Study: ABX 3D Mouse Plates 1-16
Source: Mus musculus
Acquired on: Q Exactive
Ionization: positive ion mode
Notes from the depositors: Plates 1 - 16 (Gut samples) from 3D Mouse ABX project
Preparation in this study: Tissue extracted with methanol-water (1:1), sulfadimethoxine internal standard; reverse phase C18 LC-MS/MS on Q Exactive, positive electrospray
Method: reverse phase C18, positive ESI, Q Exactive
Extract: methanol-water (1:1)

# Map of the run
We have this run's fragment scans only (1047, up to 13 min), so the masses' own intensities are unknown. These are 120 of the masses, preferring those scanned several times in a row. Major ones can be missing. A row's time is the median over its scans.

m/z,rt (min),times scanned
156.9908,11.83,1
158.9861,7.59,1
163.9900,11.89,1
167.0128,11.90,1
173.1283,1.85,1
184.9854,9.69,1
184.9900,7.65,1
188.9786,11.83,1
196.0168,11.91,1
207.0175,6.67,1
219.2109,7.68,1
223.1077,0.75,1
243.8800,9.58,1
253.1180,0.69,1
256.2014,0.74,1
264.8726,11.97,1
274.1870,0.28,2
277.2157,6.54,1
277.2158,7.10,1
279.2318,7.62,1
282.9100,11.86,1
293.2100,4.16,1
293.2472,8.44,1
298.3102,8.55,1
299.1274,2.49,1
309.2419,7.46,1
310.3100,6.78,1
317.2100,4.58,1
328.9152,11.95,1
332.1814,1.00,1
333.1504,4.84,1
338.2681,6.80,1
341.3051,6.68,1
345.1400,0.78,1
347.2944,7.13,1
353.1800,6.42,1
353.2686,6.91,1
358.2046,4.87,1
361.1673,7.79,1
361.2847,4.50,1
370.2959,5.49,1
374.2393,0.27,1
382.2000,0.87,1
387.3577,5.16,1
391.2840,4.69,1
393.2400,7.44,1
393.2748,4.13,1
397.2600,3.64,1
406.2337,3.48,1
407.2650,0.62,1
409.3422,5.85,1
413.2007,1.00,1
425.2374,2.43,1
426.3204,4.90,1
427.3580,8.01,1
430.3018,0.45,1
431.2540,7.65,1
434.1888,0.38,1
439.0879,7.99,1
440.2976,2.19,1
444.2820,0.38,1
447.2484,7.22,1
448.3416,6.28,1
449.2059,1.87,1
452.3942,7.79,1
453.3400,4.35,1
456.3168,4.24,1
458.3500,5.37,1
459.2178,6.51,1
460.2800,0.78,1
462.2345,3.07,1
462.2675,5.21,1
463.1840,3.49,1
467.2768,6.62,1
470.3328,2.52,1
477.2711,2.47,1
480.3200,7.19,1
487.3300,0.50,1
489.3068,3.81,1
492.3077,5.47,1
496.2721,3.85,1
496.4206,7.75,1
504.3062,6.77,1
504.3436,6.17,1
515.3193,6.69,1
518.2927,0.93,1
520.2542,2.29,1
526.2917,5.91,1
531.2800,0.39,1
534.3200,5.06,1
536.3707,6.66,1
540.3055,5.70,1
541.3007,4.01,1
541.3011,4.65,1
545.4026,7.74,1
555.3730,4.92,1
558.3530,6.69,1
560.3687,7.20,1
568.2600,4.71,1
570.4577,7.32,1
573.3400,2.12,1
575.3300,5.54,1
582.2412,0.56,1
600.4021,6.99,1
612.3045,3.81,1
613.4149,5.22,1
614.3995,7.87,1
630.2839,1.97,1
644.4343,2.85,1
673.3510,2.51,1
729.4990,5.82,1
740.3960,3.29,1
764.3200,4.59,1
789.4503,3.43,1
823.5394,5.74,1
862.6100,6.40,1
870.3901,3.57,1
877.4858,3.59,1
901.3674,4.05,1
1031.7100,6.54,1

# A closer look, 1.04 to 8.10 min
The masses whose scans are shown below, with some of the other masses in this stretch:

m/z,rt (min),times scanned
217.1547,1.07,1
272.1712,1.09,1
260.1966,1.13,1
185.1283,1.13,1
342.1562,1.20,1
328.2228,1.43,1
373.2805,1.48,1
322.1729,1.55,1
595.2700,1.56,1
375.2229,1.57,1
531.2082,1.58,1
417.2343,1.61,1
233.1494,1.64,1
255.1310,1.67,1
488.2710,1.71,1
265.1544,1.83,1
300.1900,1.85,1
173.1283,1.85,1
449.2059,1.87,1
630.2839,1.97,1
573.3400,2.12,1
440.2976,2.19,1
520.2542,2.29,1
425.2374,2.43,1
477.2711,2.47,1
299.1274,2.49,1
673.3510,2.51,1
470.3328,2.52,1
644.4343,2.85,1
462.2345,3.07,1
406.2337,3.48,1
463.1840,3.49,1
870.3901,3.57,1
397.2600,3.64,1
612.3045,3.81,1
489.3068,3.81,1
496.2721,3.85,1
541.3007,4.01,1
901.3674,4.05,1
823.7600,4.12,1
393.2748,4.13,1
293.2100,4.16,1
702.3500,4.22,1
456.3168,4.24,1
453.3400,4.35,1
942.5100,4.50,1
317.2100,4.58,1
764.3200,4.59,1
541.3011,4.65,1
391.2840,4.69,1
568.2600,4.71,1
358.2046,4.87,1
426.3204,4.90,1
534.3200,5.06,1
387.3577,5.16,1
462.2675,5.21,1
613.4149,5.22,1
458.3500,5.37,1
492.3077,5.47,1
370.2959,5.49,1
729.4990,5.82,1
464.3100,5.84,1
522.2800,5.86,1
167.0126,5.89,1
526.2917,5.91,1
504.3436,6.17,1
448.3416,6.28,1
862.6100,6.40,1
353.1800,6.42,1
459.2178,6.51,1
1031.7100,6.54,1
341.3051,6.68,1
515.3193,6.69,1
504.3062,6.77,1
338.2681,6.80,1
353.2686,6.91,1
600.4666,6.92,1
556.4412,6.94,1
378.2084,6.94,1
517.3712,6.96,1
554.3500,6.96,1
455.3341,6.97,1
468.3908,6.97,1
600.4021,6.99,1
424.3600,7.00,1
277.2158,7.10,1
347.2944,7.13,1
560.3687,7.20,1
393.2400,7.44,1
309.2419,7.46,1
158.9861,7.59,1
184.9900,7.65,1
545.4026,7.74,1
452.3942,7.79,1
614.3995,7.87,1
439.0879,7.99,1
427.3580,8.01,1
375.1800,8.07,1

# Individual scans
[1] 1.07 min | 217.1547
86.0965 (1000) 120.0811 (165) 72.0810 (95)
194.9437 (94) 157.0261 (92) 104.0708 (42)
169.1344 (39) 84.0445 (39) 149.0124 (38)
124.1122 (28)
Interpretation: Fragment formulas: 120.0811 C8H10N+, 104.0708 C4H10NO2+, 86.0965 C5H12N+, 72.0810 C4H10N+. C10H21N2O3+; most likely C10H20N2O3 as [M+H]+. No structure assigned. Estimated probability 0.95.

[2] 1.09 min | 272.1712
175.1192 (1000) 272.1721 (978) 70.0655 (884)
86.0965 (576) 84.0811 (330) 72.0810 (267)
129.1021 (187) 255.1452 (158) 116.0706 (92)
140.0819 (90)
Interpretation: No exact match. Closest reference: isoleucylarginine, CCC(C)C(N)C(=O)NC(CCCN=C(N)N)C(=O)O ([M+H]+ 288.2030), shifted by -16.0313 (-CH4). 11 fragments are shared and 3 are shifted. So [M+H]+ of C11H21N5O3. The link is tentative.

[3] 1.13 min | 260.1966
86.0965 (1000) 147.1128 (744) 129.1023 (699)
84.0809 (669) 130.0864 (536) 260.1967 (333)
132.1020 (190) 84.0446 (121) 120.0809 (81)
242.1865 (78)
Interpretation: Fragment formulas: 147.1128 C6H15N2O2+, 129.1023 C6H13N2O+, 86.0965 C5H12N+. C12H26N3O3+; most likely C12H25N3O3 as [M+H]+. No structure assigned. Estimated probability 0.98. Likely class: Carboxylic acids and derivatives.
Possible structures for C12H25N3O3 [M+H]+ (probability):
- leucyllysine, CC(C)CC(N)C(=O)NC(CCCCN)C(=O)O 13%
- isoleucyl-lysine, CCC(C)C(N)C(=O)NC(CCCCN)C(=O)O 4%
- not listed 83%

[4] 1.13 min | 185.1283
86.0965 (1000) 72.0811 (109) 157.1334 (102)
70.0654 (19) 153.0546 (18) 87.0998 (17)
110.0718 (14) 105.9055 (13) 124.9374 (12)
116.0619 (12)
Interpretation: Composition C9H17N2O2+; not identified further. Estimated probability 1.00. Likely class: Carboxylic acids and derivatives.

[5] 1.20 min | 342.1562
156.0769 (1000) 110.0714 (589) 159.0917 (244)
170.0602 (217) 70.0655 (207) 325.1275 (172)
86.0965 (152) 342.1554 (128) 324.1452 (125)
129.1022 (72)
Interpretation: Assigned ions: 159.0917 C10H11N2+, 156.0769 C6H10N3O2+, 110.0714 C5H8N3+. Composition C17H20N5O3+; not identified further. Estimated probability 0.99. Likely class: Carboxylic acids and derivatives.

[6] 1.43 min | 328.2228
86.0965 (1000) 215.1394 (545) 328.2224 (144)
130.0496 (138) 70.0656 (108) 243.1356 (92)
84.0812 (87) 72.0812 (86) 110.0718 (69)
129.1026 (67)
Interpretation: Composition C16H30N3O4+; not identified further. Estimated probability 1.00.

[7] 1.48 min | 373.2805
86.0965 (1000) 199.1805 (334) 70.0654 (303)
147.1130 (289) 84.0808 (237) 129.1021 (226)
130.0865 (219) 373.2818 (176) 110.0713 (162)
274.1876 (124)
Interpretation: [M+H]+ of C18H36N4O4. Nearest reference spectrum isoleucylisoleucyllysine, CCC(C)C(N)C(=O)NC(C(=O)NC(CCCCN)C(=O)O)C(C)CC; the fit is partial, so an isomer is as likely. Class: Organic Polymers > Polypeptides.

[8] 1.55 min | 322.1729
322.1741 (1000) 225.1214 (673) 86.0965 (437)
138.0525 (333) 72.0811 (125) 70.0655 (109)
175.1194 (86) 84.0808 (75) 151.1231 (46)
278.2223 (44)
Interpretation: Fragments: 225.1214 C9H18N2NaO3+, 138.0525 C5H9NNaO2+, 86.0965 C5H12N+. C14H25N3NaO4+; most likely C14H25N3O4 as [M+Na]+. No structure assigned. Estimated probability 0.92.
Possible structures for C14H25N3O4 [M+Na]+ (probability):
- Leu-Ala-Pro, CC(C)CC(N)C(=O)NC(C)C(=O)N1CCCC1C(=O)O 22%
- Ile-Ala-Pro, CCC(C)C(N)C(=O)NC(C)C(=O)N1CCCC1C(=O)O 10%
- not listed 68%

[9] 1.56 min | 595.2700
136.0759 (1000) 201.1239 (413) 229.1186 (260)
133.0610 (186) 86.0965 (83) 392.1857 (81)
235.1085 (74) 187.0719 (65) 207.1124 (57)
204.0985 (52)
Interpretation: Assigned product ions: 235.1085 C12H15N2O3+, 229.1186 C10H17N2O4+, 201.1239 C9H17N2O3+, 136.0759 C8H10NO+, 133.0610 C4H9N2O3+, 86.0965 C5H12N+. C26H39N6O10+; most likely C26H38N6O10 as [M+H]+. No structure assigned. Estimated probability 0.98. Likely class: Polypeptides.
Possible structures for C26H38N6O10 [M+H]+ (probability):
- CC(C)CC(NC(=O)C(N)CC(=O)O)C(=O)NC(Cc1ccc(O)cc1)C(=O)NC(C)C(=O)NC(CC(N)=O)C(=O)O (in silico) 12%
- not listed 88%

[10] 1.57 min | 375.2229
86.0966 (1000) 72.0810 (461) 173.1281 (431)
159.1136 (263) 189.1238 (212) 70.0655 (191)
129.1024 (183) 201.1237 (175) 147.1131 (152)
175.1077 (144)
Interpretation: Assigned ions: 173.1281 C8H17N2O2+, 86.0966 C5H12N+, 72.0810 C4H10N+. C16H31N4O6+; most likely C16H30N4O6 as [M+H]+. No structure assigned. Estimated probability 0.97. Likely class: Polypeptides.

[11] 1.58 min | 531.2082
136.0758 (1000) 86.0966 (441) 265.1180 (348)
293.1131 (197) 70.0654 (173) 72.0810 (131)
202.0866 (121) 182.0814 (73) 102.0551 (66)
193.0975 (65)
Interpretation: Assigned ions: 136.0758 C8H10NO+, 86.0966 C5H12N+. C25H31N4O9+; most likely C25H30N4O9 as [M+H]+. No structure assigned. Estimated probability 0.99.
Possible structures for C25H30N4O9 [M+H]+ (probability):
- NC(Cc1ccc(O)cc1)C(=O)NC(CCC(=O)O)C(=O)NCC(=O)NC(Cc1ccc(O)cc1)C(=O)O (in silico) 21%
- not listed 79%

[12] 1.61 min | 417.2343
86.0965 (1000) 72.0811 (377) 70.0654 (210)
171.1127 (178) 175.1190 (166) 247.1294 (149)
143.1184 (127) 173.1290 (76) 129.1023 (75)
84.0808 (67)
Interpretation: Fragment formulas: 171.1127 C8H15N2O2+, 86.0965 C5H12N+, 72.0811 C4H10N+, 70.0654 C4H8N+. C18H33N4O7+; most likely C18H32N4O7 as [M+H]+. No structure assigned. Estimated probability 0.98. Likely class: Polypeptides.

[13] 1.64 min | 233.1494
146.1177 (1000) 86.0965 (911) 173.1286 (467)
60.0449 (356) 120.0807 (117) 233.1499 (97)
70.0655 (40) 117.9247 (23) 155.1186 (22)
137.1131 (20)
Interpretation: C10H21N2O4+; most likely C10H20N2O4 as [M+H]+. No structure assigned. Estimated probability 0.99.
Possible structures for C10H20N2O4 [M+H]+ (probability):
- CCC(C)C(NC(=O)C(N)CO)C(=O)OC (in silico) 12%
- not listed 88%

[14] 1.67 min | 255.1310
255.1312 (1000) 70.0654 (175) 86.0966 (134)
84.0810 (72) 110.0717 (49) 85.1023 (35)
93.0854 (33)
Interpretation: Elutes with scan 13, and the two masses fit one molecule, C10H20N2O4, as [M+H]+ there and [M+Na]+ here. So this ion is probably C10H20N2NaO4+.

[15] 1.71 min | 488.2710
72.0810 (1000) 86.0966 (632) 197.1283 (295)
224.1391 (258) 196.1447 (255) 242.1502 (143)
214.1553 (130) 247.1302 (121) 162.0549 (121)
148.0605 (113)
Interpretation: Fragment formulas: 197.1283 C10H17N2O2+, 86.0966 C5H12N+, 72.0810 C4H10N+. C21H38N5O8+; most likely C21H37N5O8 as [M+H]+. No structure assigned. Estimated probability 0.97.
Possible structures for C21H37N5O8 [M+H]+ (probability):
- CC(C)CC(NC(=O)C(N)CCC(N)=O)C(=O)NC(C(=O)NC(CCC(=O)O)C(=O)O)C(C)C (in silico) 11%
- CCC(C)C(NC(=O)C(N)CCC(N)=O)C(=O)NC(C(=O)NC(CCC(=O)O)C(=O)O)C(C)C (in silico) 3%
- not listed 86%

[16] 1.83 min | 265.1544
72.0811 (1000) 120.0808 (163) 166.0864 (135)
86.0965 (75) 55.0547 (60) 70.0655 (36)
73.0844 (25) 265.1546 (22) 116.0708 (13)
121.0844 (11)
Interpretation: Assigned product ions: 120.0808 C8H10N+, 72.0811 C4H10N+. [M+H]+ of Valylphenylalanine (C14H20N2O3); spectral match. CC(C)C(N)C(=O)NC(Cc1ccccc1)C(=O)O

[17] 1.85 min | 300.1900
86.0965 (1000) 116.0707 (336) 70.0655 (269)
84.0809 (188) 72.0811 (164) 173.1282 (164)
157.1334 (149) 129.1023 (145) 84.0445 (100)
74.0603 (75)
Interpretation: C14H26N3O4+; most likely C14H25N3O4 as [M+H]+. No structure assigned. Estimated probability 0.96.
Possible structures for C14H25N3O4 [M+H]+ (probability):
- Ala-Ile-Pro, CCC(C)C(NC(=O)C(C)N)C(=O)N1CCCC1C(=O)O 17%
- Ile-Ala-Pro, CCC(C)C(N)C(=O)NC(C)C(=O)N1CCCC1C(=O)O 7%
- Leu-Ala-Pro, CC(C)CC(N)C(=O)NC(C)C(=O)N1CCCC1C(=O)O 6%
- not listed 70%

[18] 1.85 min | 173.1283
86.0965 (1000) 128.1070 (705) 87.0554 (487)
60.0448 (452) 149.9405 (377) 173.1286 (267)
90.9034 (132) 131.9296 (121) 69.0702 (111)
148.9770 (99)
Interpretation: Composition C8H17N2O2+; not identified further. Estimated probability 1.00. Likely class: Carboxylic acids and derivatives.

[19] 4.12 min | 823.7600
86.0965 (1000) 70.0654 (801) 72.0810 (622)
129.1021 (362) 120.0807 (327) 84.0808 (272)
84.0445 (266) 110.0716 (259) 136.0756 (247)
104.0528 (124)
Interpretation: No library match. No confident formula. Small ions: 129.1021 C6H13N2O+, 120.0807 C8H10N+, 86.0965 C5H12N+, 72.0810 C4H10N+, 70.0654 C4H8N+.

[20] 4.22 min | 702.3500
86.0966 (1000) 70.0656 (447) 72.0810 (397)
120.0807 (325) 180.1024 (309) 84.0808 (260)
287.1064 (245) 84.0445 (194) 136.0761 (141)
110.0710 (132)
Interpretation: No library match. Ranked ion formulas (unconfirmed): C39H52N5O3S2+, score 0.15. Small ions: 120.0807 C8H10N+, 86.0966 C5H12N+, 84.0808 C5H10N+, 72.0810 C4H10N+, 70.0656 C4H8N+.

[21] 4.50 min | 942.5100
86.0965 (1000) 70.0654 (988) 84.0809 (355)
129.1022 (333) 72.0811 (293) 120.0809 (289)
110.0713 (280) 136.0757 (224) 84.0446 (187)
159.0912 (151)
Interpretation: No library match. No confident formula. Small ions: 129.1022 C6H13N2O+, 86.0965 C5H12N+, 84.0809 C5H10N+, 72.0811 C4H10N+, 70.0654 C4H8N+.

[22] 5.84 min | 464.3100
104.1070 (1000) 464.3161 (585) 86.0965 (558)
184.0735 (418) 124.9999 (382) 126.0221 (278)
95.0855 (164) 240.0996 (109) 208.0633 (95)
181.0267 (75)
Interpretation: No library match. No confident formula. Small ions: 104.1070 C5H14NO+, 95.0855 C7H11+, 86.0965 C5H12N+.

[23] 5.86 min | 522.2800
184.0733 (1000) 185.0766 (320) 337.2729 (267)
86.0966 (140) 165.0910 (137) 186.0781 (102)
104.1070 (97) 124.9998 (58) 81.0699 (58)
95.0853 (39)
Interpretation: Likely the lipid LPS 18:2 (C24H44NO9P, [M+H]+). A better scan would help confirm this. Estimated probability 0.71.

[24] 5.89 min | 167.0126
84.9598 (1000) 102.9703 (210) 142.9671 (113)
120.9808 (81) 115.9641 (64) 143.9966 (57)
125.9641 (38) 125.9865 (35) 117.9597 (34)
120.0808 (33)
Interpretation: Reads as inorganic or metal-containing ion. Estimated probability 0.80.

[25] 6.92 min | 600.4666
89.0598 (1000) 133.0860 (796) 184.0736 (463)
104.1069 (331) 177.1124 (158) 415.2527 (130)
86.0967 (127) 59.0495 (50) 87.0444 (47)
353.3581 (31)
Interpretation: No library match. No confident formula. Small ions: 133.0860 C6H13O3+, 104.1069 C5H14NO+, 89.0598 C4H9O2+, 86.0967 C5H12N+, 59.0495 C3H7O+.

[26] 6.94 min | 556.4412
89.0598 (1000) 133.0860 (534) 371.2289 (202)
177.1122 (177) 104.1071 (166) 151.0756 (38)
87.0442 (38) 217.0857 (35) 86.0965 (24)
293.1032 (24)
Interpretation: [M+NH4]+ of C28H58O9; probably Octaethylene glycol monododecyl ether, CCCCCCCCCCCCOCCOCCOCCOCCOCCOCCOCCOCCO or a near isomer. Estimated probability 0.73. Likely class: Organooxygen compounds.

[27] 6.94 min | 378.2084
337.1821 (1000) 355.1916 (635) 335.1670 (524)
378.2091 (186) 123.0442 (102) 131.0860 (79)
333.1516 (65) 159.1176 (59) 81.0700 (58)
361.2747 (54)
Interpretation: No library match. No confident formula. Small ions: 131.0860 C10H11+, 123.0442 C7H7O2+, 81.0700 C6H9+.

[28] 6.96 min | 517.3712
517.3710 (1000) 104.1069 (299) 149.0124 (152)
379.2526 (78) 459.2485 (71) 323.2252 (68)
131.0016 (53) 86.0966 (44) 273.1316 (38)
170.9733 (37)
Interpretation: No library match. No confident formula. Small ions: 104.1069 C5H14NO+, 86.0966 C5H12N+.

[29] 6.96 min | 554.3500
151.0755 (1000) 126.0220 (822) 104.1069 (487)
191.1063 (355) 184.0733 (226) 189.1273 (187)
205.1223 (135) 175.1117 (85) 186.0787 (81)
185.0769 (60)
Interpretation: C30H52NO6S+; most likely C30H51NO6S as [M+H]+. No structure assigned. Estimated probability 0.87. Likely class: Prenol lipids. A better scan would help confirm this.
Possible structures for C30H51NO6S [M+H]+ (probability):
- Cc1c(O)cc2c(c1C)OC(C)(CCCC(C)CCCC(C)CCCC(C)C(=O)NCCS(=O)(=O)O)CC2 (in silico) 16%
- not listed 84%

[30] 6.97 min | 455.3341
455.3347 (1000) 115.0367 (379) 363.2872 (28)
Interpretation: C24H48NaO6+; most likely C24H48O6 as [M+Na]+. No structure assigned. Estimated probability 1.00.

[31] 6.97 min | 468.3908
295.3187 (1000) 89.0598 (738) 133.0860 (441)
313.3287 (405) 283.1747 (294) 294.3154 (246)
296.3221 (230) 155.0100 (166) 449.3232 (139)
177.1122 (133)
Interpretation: Ion formula probably C24H54NO7+. A better scan would help confirm this.

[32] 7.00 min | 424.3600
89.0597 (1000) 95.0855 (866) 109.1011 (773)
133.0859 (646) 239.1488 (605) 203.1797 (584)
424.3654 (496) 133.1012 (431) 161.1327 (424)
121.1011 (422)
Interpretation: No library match. No confident formula. Small ions: 133.1012 C10H13+, 133.0859 C6H13O3+, 109.1011 C8H13+, 95.0855 C7H11+, 89.0597 C4H9O2+.

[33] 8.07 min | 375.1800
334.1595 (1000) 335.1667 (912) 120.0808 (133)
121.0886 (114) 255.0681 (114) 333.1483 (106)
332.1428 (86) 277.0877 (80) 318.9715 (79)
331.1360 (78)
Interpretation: Ion formula probably C22H23N4O2+. A better scan would help confirm this. Some main peaks are unassigned, so the spectrum may be mixed.

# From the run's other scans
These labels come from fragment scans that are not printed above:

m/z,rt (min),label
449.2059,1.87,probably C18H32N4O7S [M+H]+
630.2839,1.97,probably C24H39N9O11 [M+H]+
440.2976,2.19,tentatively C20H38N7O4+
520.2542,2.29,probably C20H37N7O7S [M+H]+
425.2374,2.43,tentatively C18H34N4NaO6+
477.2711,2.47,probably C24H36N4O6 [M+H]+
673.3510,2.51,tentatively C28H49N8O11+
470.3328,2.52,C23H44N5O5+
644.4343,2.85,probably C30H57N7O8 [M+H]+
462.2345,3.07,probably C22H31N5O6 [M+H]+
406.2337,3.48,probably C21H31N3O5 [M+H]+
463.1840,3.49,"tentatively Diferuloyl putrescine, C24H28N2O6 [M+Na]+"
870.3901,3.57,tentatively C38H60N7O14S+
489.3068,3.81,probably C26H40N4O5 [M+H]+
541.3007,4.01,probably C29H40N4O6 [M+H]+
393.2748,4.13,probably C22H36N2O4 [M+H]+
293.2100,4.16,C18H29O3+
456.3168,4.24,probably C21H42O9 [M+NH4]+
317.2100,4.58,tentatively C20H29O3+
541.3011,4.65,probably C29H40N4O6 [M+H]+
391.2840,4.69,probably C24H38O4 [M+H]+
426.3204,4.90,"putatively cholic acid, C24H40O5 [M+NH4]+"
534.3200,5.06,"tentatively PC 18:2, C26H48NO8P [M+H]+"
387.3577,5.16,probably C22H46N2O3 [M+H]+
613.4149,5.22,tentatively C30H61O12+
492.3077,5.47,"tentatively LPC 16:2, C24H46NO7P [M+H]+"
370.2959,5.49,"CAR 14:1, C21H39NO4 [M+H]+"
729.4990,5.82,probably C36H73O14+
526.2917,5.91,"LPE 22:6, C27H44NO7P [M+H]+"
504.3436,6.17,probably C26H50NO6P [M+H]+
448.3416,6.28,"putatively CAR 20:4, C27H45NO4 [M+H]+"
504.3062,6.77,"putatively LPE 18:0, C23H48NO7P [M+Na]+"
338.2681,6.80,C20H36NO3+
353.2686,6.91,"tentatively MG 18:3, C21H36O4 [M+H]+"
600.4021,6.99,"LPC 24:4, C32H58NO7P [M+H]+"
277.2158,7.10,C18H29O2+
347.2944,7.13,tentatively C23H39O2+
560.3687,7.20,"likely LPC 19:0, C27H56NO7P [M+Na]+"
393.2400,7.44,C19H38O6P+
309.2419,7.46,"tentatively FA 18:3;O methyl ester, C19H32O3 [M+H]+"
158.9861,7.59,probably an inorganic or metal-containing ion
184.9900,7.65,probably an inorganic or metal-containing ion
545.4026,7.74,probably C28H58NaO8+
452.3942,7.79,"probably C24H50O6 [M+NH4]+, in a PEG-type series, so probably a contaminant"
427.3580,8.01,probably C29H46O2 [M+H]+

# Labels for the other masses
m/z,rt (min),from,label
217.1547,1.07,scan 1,probably C10H20N2O3 [M+H]+
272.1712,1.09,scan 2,probably C11H21N5O3 [M+H]+
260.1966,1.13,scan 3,probably C12H25N3O3 [M+H]+
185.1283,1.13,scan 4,C9H17N2O2+
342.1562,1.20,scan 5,C17H20N5O3+
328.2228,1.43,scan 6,C16H30N3O4+
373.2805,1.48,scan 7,"tentatively isoleucylisoleucyllysine or an isomer, C18H36N4O4 [M+H]+"
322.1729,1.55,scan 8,probably C14H25N3O4 [M+Na]+
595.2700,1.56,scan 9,probably C26H38N6O10 [M+H]+
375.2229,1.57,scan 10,probably C16H30N4O6 [M+H]+
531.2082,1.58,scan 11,probably C25H30N4O9 [M+H]+
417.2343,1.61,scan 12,probably C18H32N4O7 [M+H]+
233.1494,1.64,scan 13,probably C10H20N2O4 [M+H]+
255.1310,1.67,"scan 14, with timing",probably [M+Na]+ of the molecule that gives 233.1494 (C10H20N2O4)
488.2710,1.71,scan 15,probably C21H37N5O8 [M+H]+
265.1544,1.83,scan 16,"putatively Valylphenylalanine, C14H20N2O3 [M+H]+"
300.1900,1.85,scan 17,probably C14H25N3O4 [M+H]+
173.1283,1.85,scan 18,C8H17N2O2+
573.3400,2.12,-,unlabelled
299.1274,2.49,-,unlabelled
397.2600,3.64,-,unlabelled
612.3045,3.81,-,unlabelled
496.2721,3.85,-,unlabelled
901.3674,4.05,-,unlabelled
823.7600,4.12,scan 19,unlabelled
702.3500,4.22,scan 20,unlabelled
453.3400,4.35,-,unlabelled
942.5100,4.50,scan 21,unlabelled
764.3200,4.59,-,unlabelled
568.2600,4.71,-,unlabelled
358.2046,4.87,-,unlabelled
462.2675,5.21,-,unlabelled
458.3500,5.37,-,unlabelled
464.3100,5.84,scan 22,unlabelled
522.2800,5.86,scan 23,"likely LPS 18:2, C24H44NO9P [M+H]+"
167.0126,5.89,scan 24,probably an inorganic or metal-containing ion
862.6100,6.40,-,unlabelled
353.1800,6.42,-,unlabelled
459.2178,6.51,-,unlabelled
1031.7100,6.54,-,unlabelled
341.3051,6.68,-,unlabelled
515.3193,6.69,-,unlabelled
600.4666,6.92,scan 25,unlabelled
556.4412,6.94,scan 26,"likely Octaethylene glycol monododecyl ether or an isomer, C28H58O9 [M+NH4]+, usually a lab contaminant"
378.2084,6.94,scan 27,unlabelled
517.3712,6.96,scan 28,unlabelled
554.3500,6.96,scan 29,probably C30H51NO6S [M+H]+
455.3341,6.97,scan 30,probably C24H48O6 [M+Na]+
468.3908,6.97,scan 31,tentatively C24H54NO7+
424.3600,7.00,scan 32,unlabelled
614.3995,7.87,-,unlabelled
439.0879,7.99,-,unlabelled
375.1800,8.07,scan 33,tentatively C22H23N4O2+ (the spectrum may be mixed)

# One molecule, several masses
- At 1.64 min, 2 masses probably come from one molecule, C10H20N2O4: 233.1494 [M+H]+ and 255.1310 [M+Na]+.